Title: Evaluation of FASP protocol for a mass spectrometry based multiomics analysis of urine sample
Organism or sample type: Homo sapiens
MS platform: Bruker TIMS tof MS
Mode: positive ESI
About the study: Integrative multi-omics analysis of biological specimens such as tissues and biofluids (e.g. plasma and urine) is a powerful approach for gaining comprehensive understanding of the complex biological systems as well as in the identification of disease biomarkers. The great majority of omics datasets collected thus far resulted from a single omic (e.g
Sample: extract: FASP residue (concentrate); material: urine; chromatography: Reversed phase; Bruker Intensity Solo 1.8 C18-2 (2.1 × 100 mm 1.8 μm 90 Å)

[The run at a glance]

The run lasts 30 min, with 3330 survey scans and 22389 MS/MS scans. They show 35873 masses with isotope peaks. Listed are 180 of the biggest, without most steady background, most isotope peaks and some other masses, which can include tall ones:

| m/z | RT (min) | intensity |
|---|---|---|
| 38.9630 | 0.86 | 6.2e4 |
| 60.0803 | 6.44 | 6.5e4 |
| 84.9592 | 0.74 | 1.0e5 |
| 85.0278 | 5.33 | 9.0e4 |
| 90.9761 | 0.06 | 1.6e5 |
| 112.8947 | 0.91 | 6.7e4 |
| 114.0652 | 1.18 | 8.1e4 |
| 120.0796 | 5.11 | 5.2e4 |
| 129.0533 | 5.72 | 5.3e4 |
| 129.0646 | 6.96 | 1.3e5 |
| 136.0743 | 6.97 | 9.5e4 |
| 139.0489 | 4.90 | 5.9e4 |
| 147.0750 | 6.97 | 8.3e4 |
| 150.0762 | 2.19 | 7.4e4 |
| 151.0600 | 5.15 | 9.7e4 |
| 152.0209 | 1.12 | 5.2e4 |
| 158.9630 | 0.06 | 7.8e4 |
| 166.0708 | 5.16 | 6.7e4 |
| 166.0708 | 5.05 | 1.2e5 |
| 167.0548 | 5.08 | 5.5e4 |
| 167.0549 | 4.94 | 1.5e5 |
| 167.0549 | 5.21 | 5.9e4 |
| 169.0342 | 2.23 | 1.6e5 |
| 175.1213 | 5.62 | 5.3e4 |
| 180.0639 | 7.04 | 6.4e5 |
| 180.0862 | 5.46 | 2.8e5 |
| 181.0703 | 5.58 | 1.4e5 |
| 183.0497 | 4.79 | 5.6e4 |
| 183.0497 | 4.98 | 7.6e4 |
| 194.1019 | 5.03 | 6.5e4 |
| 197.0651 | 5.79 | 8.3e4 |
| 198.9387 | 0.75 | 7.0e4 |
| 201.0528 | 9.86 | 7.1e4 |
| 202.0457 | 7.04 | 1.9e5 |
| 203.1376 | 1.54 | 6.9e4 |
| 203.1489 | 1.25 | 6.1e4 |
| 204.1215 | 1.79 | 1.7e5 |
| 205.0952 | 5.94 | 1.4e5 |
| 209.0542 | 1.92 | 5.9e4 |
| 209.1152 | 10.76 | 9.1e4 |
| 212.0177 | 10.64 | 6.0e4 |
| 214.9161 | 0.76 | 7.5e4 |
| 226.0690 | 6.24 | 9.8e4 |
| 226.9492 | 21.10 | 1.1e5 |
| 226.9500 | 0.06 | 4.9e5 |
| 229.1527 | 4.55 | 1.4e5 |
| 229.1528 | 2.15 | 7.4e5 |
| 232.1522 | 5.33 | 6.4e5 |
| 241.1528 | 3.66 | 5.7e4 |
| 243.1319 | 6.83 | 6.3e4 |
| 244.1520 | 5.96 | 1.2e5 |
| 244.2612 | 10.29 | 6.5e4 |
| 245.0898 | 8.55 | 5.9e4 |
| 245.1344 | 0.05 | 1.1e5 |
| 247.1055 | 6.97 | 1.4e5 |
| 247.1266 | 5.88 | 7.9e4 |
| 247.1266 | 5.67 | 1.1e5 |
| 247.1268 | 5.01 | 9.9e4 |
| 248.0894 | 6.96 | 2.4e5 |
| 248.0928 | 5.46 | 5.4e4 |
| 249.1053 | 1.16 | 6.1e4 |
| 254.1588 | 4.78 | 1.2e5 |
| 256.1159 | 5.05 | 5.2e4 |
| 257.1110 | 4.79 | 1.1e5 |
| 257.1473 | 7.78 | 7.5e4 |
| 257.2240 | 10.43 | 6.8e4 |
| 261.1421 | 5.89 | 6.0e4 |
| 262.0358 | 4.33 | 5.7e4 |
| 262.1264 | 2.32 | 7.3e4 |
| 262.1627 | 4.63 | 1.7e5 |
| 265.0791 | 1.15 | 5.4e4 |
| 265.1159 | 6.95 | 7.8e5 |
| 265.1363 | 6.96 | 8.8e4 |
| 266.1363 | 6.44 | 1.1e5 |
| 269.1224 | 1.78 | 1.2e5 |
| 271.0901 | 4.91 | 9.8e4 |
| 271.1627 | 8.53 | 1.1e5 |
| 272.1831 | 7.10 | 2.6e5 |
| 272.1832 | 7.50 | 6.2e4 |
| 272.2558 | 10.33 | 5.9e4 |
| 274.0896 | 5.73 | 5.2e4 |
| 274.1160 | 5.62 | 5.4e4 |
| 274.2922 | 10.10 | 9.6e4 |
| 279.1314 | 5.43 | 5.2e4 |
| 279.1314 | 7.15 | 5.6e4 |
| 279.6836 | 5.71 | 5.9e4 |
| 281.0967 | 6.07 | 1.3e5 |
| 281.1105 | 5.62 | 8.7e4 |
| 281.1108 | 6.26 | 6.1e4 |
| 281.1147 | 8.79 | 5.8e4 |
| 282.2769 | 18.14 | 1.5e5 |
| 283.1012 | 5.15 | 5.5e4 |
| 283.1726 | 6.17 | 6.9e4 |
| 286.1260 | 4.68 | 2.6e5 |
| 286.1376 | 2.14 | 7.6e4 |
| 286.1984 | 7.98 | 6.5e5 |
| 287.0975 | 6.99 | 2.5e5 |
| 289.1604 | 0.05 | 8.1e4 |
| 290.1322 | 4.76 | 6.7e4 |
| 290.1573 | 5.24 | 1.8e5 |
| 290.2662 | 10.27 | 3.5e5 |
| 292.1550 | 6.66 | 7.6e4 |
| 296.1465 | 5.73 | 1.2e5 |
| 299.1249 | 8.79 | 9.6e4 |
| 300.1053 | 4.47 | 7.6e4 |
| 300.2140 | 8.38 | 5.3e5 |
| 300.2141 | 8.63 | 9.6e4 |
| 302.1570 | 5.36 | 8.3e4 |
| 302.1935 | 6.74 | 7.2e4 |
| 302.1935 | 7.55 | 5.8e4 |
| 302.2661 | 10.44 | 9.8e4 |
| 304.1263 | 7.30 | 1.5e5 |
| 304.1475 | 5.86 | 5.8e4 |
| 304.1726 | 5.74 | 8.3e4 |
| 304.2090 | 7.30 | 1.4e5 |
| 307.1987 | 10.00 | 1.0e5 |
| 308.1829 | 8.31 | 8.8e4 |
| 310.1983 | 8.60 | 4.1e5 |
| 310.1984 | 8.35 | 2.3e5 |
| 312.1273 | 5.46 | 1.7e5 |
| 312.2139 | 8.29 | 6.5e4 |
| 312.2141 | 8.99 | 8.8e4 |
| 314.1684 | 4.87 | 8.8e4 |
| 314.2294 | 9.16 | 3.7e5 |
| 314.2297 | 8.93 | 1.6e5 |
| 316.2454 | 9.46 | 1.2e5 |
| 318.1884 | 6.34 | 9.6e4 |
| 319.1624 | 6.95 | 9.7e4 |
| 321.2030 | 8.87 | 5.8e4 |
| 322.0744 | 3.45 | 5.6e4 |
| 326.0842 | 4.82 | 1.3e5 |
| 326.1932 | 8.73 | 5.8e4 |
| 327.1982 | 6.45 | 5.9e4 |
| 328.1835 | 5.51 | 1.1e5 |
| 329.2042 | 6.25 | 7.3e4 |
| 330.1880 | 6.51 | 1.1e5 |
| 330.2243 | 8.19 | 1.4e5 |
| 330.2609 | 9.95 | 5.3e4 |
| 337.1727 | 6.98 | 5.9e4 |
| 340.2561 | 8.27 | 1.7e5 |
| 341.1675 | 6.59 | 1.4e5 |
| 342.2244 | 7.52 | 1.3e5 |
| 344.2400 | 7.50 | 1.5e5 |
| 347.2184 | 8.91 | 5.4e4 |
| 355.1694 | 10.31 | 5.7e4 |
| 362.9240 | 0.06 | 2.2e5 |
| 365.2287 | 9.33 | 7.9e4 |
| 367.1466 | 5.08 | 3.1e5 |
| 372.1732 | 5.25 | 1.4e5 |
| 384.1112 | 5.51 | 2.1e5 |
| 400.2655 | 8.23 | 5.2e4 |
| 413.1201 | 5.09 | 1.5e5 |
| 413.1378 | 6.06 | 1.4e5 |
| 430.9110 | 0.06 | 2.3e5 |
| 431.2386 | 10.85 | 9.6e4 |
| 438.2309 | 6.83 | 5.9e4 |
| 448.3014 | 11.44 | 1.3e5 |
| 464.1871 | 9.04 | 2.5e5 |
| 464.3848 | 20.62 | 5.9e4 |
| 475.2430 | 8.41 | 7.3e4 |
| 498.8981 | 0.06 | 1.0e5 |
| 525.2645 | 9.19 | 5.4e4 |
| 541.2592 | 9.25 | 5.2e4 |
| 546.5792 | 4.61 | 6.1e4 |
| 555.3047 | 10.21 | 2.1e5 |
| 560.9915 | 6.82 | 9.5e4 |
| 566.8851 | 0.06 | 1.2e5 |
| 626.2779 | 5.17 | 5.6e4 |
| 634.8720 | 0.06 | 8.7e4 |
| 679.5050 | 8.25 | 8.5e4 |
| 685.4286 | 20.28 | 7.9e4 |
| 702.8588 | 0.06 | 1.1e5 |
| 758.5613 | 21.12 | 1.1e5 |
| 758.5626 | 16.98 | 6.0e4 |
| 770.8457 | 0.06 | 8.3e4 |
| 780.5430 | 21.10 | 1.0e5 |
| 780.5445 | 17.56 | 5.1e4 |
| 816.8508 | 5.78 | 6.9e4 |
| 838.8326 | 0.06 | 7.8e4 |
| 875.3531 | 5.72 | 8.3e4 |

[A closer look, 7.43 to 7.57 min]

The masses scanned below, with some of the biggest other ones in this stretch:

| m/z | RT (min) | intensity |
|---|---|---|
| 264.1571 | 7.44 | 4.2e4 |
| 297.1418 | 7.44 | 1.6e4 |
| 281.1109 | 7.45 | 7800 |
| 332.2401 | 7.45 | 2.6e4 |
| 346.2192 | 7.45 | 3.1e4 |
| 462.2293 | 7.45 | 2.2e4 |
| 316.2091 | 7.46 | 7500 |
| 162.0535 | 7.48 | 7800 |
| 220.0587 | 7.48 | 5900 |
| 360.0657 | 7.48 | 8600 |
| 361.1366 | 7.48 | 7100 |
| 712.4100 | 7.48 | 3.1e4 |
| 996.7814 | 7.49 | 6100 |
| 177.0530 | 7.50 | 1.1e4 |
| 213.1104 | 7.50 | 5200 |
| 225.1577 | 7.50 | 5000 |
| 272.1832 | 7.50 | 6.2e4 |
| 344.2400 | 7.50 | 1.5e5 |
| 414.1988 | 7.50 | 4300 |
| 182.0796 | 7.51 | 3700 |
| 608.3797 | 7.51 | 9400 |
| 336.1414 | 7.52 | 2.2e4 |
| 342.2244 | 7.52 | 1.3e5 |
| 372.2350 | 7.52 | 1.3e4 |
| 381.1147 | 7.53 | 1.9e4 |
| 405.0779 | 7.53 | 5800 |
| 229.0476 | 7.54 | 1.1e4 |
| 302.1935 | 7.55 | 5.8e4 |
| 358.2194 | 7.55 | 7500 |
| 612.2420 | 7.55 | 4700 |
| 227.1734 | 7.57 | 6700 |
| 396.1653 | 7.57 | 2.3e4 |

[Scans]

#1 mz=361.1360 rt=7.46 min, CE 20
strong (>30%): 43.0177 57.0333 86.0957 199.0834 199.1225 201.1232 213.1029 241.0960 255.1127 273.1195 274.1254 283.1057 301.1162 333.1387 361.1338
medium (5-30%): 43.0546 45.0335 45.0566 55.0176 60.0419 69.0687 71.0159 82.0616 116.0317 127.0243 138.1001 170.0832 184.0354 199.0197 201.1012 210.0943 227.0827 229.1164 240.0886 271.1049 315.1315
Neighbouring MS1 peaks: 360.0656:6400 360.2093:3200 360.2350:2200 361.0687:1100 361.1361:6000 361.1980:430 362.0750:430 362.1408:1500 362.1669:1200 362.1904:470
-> Precursor loses CH2O2 to 315.1315, C2H4O2 to 301.1162. By mass alone: 86.0957 C5H12N+, 57.0333 C3H5O+, 55.0176 C3H3O+, 45.0335 C2H5O+, 43.0177 C2H3O+. Possible markers: 86.0957 (leucine or isoleucine immonium).

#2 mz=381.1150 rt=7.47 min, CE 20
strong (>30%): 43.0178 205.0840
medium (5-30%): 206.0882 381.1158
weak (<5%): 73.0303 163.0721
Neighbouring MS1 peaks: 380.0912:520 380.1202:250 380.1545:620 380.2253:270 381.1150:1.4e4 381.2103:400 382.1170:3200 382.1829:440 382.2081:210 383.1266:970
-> Precursor loses C6H8O6 to 205.0840. By mass alone: 43.0178 C2H3O+.

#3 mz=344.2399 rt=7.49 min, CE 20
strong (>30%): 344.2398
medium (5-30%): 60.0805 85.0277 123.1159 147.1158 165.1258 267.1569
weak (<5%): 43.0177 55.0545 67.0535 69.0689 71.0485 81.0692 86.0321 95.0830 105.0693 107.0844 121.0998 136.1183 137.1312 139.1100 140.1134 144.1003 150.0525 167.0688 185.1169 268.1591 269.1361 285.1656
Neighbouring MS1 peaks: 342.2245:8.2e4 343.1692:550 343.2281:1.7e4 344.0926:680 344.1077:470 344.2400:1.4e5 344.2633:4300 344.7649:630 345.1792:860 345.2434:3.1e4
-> Level 3: CAR 11:1;O | C18H33NO5 | [M+H]+.
Peak assignments: 43.0177 C2H3O+ | 55.0545 C4H7+ | 60.0805 C3H10N+ | 67.0535 C5H7+ | 69.0689 C5H9+ | 71.0485 C4H7O+ | 81.0692 C6H9+ | 85.0277 C4H5O2+ | 105.0693 C8H9+ | 107.0844 C8H11+ | 121.0998 C9H13+ | 123.1159 C9H15+ | 137.1312 C10H17+ | 139.1100 C9H15O+ | 144.1003 C7H14NO2+ | 147.1158 C11H15+ | 165.1258 C11H17O+ | 167.0688 C9H11O3+ | 267.1569 C15H23O4+ | 344.2398 precursor

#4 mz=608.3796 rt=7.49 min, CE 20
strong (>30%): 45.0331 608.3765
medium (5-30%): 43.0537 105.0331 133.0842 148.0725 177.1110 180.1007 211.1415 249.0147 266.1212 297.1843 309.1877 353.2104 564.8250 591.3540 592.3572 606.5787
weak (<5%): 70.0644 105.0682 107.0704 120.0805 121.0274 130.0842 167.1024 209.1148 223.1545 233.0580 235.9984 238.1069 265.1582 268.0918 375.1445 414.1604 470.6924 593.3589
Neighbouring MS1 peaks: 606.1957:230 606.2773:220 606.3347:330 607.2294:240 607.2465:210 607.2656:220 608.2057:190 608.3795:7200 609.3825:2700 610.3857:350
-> Tentatively HO-PEG13-OH, OCCOCCOCCOCCOCCOCCOCCOCCOCCOCCOCCOCCOCCO (C26H54O14, [M+NH4]+). Estimated probability 0.63. Likely class: Organooxygen compounds.
Chance of each structure for C26H54O14 [M+NH4]+: HO-PEG13-OH, OCCOCCOCCOCCOCCOCCOCCOCCOCCOCCOCCOCCOCCO (63%) | not listed (37%)
Peak assignments: 43.0537 C3H7+ | 45.0331 C2H5O+ | 105.0331 C7H5O+ | 105.0682 C8H9+ | 107.0704 C4H11O3+ | 121.0274 C7H5O2+ | 133.0842 C6H13O3+ | 177.1110 C8H17O4+ | 180.1007 C10H14NO2+ | 209.1148 C12H17O3+ | 233.0580 C16H9O2+ | 266.1212 C10H20NO7+ | 309.1877 C14H29O7+ | 591.3540 C26H55O14+ (loss of NH3) | 608.3765 precursor

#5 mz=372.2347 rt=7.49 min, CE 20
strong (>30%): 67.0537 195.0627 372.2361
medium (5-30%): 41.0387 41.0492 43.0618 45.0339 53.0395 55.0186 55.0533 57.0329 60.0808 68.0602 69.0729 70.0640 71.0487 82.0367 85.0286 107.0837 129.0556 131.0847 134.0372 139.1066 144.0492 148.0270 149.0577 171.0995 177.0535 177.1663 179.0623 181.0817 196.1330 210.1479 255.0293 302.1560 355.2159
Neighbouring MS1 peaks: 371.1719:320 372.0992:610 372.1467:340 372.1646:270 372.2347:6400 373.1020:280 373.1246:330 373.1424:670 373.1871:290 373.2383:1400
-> Lipid: CAR 12:2;O2 (C19H33NO6, [M+H]+).
Peak assignments: 41.0387 C3H5+ | 45.0339 C2H5O+ | 55.0533 C4H7+ | 57.0329 C3H5O+ | 60.0808 C3H10N+ | 67.0537 C5H7+ | 70.0640 C4H8N+ | 71.0487 C4H7O+ | 85.0286 C4H5O2+ | 129.0556 C9H7N+• | 131.0847 C10H11+ | 149.0577 C9H9O2+ | 171.0995 C9H15O3+ | 177.0535 C10H9O3+ | 210.1479 C12H20NO2+ | 372.2361 precursor

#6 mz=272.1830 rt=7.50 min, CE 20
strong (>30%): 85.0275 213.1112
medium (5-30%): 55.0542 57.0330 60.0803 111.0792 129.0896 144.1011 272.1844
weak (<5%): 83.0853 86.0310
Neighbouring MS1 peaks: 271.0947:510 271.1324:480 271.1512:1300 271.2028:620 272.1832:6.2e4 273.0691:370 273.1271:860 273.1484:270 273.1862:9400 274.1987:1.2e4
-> acylcarnitine; CAR 7:1; C14H25NO4; [M+H]+.
Peak assignments: 55.0542 C4H7+ | 57.0330 C3H5O+ | 60.0803 C3H10N+ | 83.0853 C6H11+ | 85.0275 C4H5O2+ | 111.0792 C7H11O+ | 129.0896 C7H13O2+ | 144.1011 C7H14NO2+ | 213.1112 C11H17O4+ (loss of C3H9N) | 272.1844 precursor

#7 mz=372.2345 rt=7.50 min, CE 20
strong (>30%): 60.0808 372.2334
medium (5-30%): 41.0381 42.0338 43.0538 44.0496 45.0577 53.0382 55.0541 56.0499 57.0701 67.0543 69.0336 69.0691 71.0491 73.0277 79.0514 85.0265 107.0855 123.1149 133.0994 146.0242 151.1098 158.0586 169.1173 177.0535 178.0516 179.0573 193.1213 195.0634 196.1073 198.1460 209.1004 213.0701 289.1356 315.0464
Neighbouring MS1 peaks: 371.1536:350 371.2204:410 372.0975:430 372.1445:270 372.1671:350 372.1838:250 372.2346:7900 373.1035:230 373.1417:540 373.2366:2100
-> Ion formula probably C19H34NO6+. Estimated probability 0.57.
Peak assignments: 41.0381 C3H5+ | 42.0338 C2H4N+ | 43.0538 C3H7+ | 44.0496 C2H6N+ | 53.0382 C4H5+ | 55.0541 C4H7+ | 56.0499 C3H6N+ | 57.0701 C4H9+ | 60.0808 C3H10N+ | 67.0543 C5H7+ | 69.0336 C4H5O+ | 69.0691 C5H9+ | 71.0491 C4H7O+ | 73.0277 C3H5O2+ | 107.0855 C8H11+ | 133.0994 C10H13+ | 151.1098 C10H15O+ | 158.0586 C10H8NO+ | 177.0535 C10H9O3+ | 179.0573 C9H9NO3+• | 193.1213 C12H17O2+ | 195.0634 C10H11O4+ | 196.1073 C11H16O3+• | 209.1004 C8H17O6+ | 372.2334 precursor

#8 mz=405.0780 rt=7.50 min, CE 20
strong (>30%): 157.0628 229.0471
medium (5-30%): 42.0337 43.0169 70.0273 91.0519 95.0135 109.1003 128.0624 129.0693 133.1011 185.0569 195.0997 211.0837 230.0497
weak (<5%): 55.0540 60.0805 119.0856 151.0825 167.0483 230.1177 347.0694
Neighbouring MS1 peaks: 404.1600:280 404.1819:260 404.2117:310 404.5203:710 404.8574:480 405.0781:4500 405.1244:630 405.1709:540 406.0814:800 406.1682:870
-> C19H17O10+; most likely C19H16O10 as [M+H]+. No structure assigned. Estimated probability 0.74.
Chance of each structure for C19H16O10 [M+H]+: O=C(O)C1OC(Oc2ccc3c(c2)oc(=O)c2cc(O)ccc23)C(O)C(O)C1O (15%) | O=C(O)C1OC(Oc2ccc3c(=O)oc4cc(O)ccc4c3c2)C(O)C(O)C1O (8%) | O=C(O)C1OC(Oc2ccc3c(c2)oc(=O)c2ccc(O)cc23)C(O)C(O)C1O (7%) | urolithin A 8-O-glucuronide, O=C(O)C1OC(Oc2ccc3c(c2)c(=O)oc2cc(O)ccc23)C(O)C(O)C1O (6%) | not listed (64%)
Peak assignments: 43.0169 C2H3O+ | 55.0540 C4H7+ | 119.0856 C9H11+ | 129.0693 C10H9+ | 157.0628 C11H9O+ | 167.0483 C12H7O+ | 229.0471 C13H9O4+

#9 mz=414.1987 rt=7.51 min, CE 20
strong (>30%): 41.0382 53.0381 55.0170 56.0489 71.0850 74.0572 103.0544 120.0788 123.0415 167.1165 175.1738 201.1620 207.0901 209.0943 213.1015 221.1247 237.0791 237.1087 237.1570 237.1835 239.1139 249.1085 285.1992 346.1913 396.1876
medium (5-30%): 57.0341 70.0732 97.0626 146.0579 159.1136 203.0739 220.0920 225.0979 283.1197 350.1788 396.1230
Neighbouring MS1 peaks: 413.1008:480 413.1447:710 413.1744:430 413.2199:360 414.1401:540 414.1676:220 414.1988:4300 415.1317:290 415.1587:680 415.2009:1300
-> By mass alone: 167.1165 C9H15N2O+, 71.0850 C5H11+, 56.0489 C3H6N+, 55.0170 C3H3O+, 53.0381 C4H5+, 41.0382 C3H5+.

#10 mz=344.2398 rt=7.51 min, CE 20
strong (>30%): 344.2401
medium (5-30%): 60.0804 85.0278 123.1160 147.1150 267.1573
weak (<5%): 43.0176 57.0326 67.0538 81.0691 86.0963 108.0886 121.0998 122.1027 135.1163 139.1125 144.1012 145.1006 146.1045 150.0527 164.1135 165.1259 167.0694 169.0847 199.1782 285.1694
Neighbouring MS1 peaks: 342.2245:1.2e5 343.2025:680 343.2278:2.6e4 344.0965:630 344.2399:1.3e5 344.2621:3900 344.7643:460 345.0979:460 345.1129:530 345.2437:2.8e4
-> acylcarnitine; CAR 11:1;O; C18H33NO5; [M+H]+.
Peak assignments: 43.0176 C2H3O+ | 57.0326 C3H5O+ | 60.0804 C3H10N+ | 67.0538 C5H7+ | 81.0691 C6H9+ | 85.0278 C4H5O2+ | 86.0963 C5H12N+ | 121.0998 C9H13+ | 123.1160 C9H15+ | 135.1163 C10H15+ | 144.1012 C7H14NO2+ | 145.1006 C11H13+ | 147.1150 C11H15+ | 165.1259 C11H17O+ | 167.0694 C9H11O3+ | 169.0847 C9H13O3+ | 267.1573 C15H23O4+ | 344.2401 precursor

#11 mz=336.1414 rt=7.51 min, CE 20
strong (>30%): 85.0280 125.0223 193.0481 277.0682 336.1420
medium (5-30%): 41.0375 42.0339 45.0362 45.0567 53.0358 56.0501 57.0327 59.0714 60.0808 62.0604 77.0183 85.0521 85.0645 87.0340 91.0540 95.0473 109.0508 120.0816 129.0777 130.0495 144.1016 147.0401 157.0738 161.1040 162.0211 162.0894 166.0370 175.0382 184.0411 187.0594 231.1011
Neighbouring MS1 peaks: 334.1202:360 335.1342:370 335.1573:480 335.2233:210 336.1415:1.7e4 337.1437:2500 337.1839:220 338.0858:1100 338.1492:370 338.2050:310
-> Ion formula probably C17H22NO6+. Estimated probability 0.56.
Peak assignments: 41.0375 C3H5+ | 42.0339 C2H4N+ | 57.0327 C3H5O+ | 60.0808 C3H10N+ | 62.0604 C2H8NO+ | 85.0280 C4H5O2+ | 85.0645 C5H9O+ | 91.0540 C7H7+ | 125.0223 C6H5O3+ | 130.0495 C5H8NO3+ | 144.1016 C7H14NO2+ | 162.0894 C10H12NO+ | 175.0382 C10H7O3+ | 187.0594 C8H11O5+ | 193.0481 C10H9O4+ | 277.0682 C14H13O6+ (loss of C3H9N) | 336.1420 precursor

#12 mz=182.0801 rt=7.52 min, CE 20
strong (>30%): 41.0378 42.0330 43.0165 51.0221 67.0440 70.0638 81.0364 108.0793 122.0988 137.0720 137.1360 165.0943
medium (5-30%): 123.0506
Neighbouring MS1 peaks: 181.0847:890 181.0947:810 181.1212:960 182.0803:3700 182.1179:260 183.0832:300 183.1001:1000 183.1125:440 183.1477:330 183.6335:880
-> By mass alone: 51.0221 C4H3+, 42.0330 C2H4N+, 41.0378 C3H5+.

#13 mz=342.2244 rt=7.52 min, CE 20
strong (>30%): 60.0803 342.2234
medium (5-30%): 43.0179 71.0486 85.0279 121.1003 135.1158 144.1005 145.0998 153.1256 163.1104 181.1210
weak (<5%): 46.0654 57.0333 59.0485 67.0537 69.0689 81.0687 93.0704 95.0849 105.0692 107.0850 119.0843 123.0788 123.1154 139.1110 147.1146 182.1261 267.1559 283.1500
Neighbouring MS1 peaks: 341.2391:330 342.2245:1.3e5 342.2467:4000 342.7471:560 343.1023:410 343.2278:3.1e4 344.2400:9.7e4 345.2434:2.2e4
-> Level 3: CAR 11:2;O | C18H31NO5 | [M+H]+.
Peak assignments: 43.0179 C2H3O+ | 46.0654 C2H8N+ | 57.0333 C3H5O+ | 59.0485 C3H7O+ | 60.0803 C3H10N+ | 67.0537 C5H7+ | 69.0689 C5H9+ | 71.0486 C4H7O+ | 81.0687 C6H9+ | 85.0279 C4H5O2+ | 95.0849 C7H11+ | 105.0692 C8H9+ | 107.0850 C8H11+ | 119.0843 C9H11+ | 121.1003 C9H13+ | 123.0788 C8H11O+ | 123.1154 C9H15+ | 135.1158 C10H15+ | 139.1110 C9H15O+ | 144.1005 C7H14NO2+ | 145.0998 C11H13+ | 153.1256 C10H17O+ | 163.1104 C11H15O+ | 181.1210 C11H17O2+ | 342.2234 precursor

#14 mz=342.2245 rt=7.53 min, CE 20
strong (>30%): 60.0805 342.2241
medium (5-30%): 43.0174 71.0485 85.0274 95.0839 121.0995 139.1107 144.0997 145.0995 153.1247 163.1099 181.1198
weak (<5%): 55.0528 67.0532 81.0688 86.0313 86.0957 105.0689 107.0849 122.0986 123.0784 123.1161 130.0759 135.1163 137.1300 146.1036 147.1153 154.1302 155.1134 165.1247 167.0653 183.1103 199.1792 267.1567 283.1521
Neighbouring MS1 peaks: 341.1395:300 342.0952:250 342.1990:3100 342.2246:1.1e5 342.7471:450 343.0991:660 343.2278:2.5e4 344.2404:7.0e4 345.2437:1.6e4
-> Lipid: CAR 11:2;O (C18H31NO5, [M+H]+).
Peak assignments: 43.0174 C2H3O+ | 60.0805 C3H10N+ | 67.0532 C5H7+ | 71.0485 C4H7O+ | 81.0688 C6H9+ | 85.0274 C4H5O2+ | 86.0957 C5H12N+ | 95.0839 C7H11+ | 105.0689 C8H9+ | 107.0849 C8H11+ | 121.0995 C9H13+ | 123.1161 C9H15+ | 135.1163 C10H15+ | 139.1107 C9H15O+ | 145.0995 C11H13+ | 147.1153 C11H15+ | 163.1099 C11H15O+ | 267.1567 C15H23O4+ (loss of C3H9NO) | 283.1521 C15H23O5+ (loss of C3H9N) | 342.2241 precursor

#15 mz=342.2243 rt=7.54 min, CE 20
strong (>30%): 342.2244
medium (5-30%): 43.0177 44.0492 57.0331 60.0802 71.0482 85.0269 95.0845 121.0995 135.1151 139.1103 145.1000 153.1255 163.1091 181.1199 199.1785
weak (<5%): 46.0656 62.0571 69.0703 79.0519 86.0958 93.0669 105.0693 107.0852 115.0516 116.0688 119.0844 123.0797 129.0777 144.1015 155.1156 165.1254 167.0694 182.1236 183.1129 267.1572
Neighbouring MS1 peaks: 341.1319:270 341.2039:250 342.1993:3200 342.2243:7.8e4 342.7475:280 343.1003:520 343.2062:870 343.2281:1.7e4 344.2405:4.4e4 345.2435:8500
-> acylcarnitine; CAR 11:2;O; C18H31NO5; [M+H]+.
Peak assignments: 43.0177 C2H3O+ | 44.0492 C2H6N+ | 46.0656 C2H8N+ | 57.0331 C3H5O+ | 60.0802 C3H10N+ | 69.0703 C5H9+ | 71.0482 C4H7O+ | 85.0269 C4H5O2+ | 86.0958 C5H12N+ | 95.0845 C7H11+ | 105.0693 C8H9+ | 107.0852 C8H11+ | 116.0688 C5H10NO2+ | 119.0844 C9H11+ | 121.0995 C9H13+ | 123.0797 C8H11O+ | 135.1151 C10H15+ | 139.1103 C9H15O+ | 144.1015 C7H14NO2+ | 145.1000 C11H13+ | 153.1255 C10H17O+ | 165.1254 C11H17O+ | 167.0694 C9H11O3+ | 267.1572 C15H23O4+ (loss of C3H9NO) | 342.2244 precursor

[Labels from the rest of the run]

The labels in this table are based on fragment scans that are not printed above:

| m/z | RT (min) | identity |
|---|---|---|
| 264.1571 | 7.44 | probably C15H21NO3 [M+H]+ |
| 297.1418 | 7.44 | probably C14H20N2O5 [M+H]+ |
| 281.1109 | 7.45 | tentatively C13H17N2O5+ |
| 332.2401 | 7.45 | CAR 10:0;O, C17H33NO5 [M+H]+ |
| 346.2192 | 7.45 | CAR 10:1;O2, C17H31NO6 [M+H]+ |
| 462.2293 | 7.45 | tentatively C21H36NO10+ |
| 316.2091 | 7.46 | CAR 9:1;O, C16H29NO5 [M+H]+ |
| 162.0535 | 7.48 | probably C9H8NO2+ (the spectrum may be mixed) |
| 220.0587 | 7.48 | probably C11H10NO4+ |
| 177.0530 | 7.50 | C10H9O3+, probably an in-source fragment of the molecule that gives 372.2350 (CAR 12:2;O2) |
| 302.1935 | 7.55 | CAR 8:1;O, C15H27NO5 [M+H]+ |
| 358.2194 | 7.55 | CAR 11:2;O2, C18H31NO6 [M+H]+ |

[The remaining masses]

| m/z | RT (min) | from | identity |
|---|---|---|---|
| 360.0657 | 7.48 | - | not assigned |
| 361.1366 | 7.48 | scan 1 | not assigned |
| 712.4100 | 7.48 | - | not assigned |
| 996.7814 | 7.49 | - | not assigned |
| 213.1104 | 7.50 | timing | probably an in-source fragment of the molecule that gives 272.1832 (CAR 7:1) |
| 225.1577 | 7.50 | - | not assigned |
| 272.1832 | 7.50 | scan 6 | CAR 7:1, C14H25NO4 [M+H]+ |
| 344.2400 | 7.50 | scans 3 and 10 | CAR 11:1;O, C18H33NO5 [M+H]+ |
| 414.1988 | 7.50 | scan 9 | not assigned |
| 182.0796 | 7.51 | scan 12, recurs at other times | not assigned (perhaps background, or a peak's tail) |
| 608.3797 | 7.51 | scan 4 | tentatively HO-PEG13-OH, C26H54O14 [M+NH4]+, usually a lab contaminant |
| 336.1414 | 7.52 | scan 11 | tentatively C17H22NO6+ |
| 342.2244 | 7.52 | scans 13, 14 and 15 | CAR 11:2;O, C18H31NO5 [M+H]+ |
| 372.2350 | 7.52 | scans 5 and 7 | CAR 12:2;O2, C19H33NO6 [M+H]+ |
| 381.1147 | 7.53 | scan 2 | not assigned |
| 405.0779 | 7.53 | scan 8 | probably C19H16O10 [M+H]+ |
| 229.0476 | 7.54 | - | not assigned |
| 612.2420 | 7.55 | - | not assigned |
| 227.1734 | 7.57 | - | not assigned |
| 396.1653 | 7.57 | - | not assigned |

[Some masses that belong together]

- At 7.50 min, 2 masses probably come from one molecule, CAR 7:1 (C14H25NO4): 272.1832 [M+H]+ and 213.1104 fragment.
- At 7.52 min, 2 masses probably come from one molecule, CAR 12:2;O2 (C19H33NO6): 372.2350 [M+H]+ and 177.0530 fragment.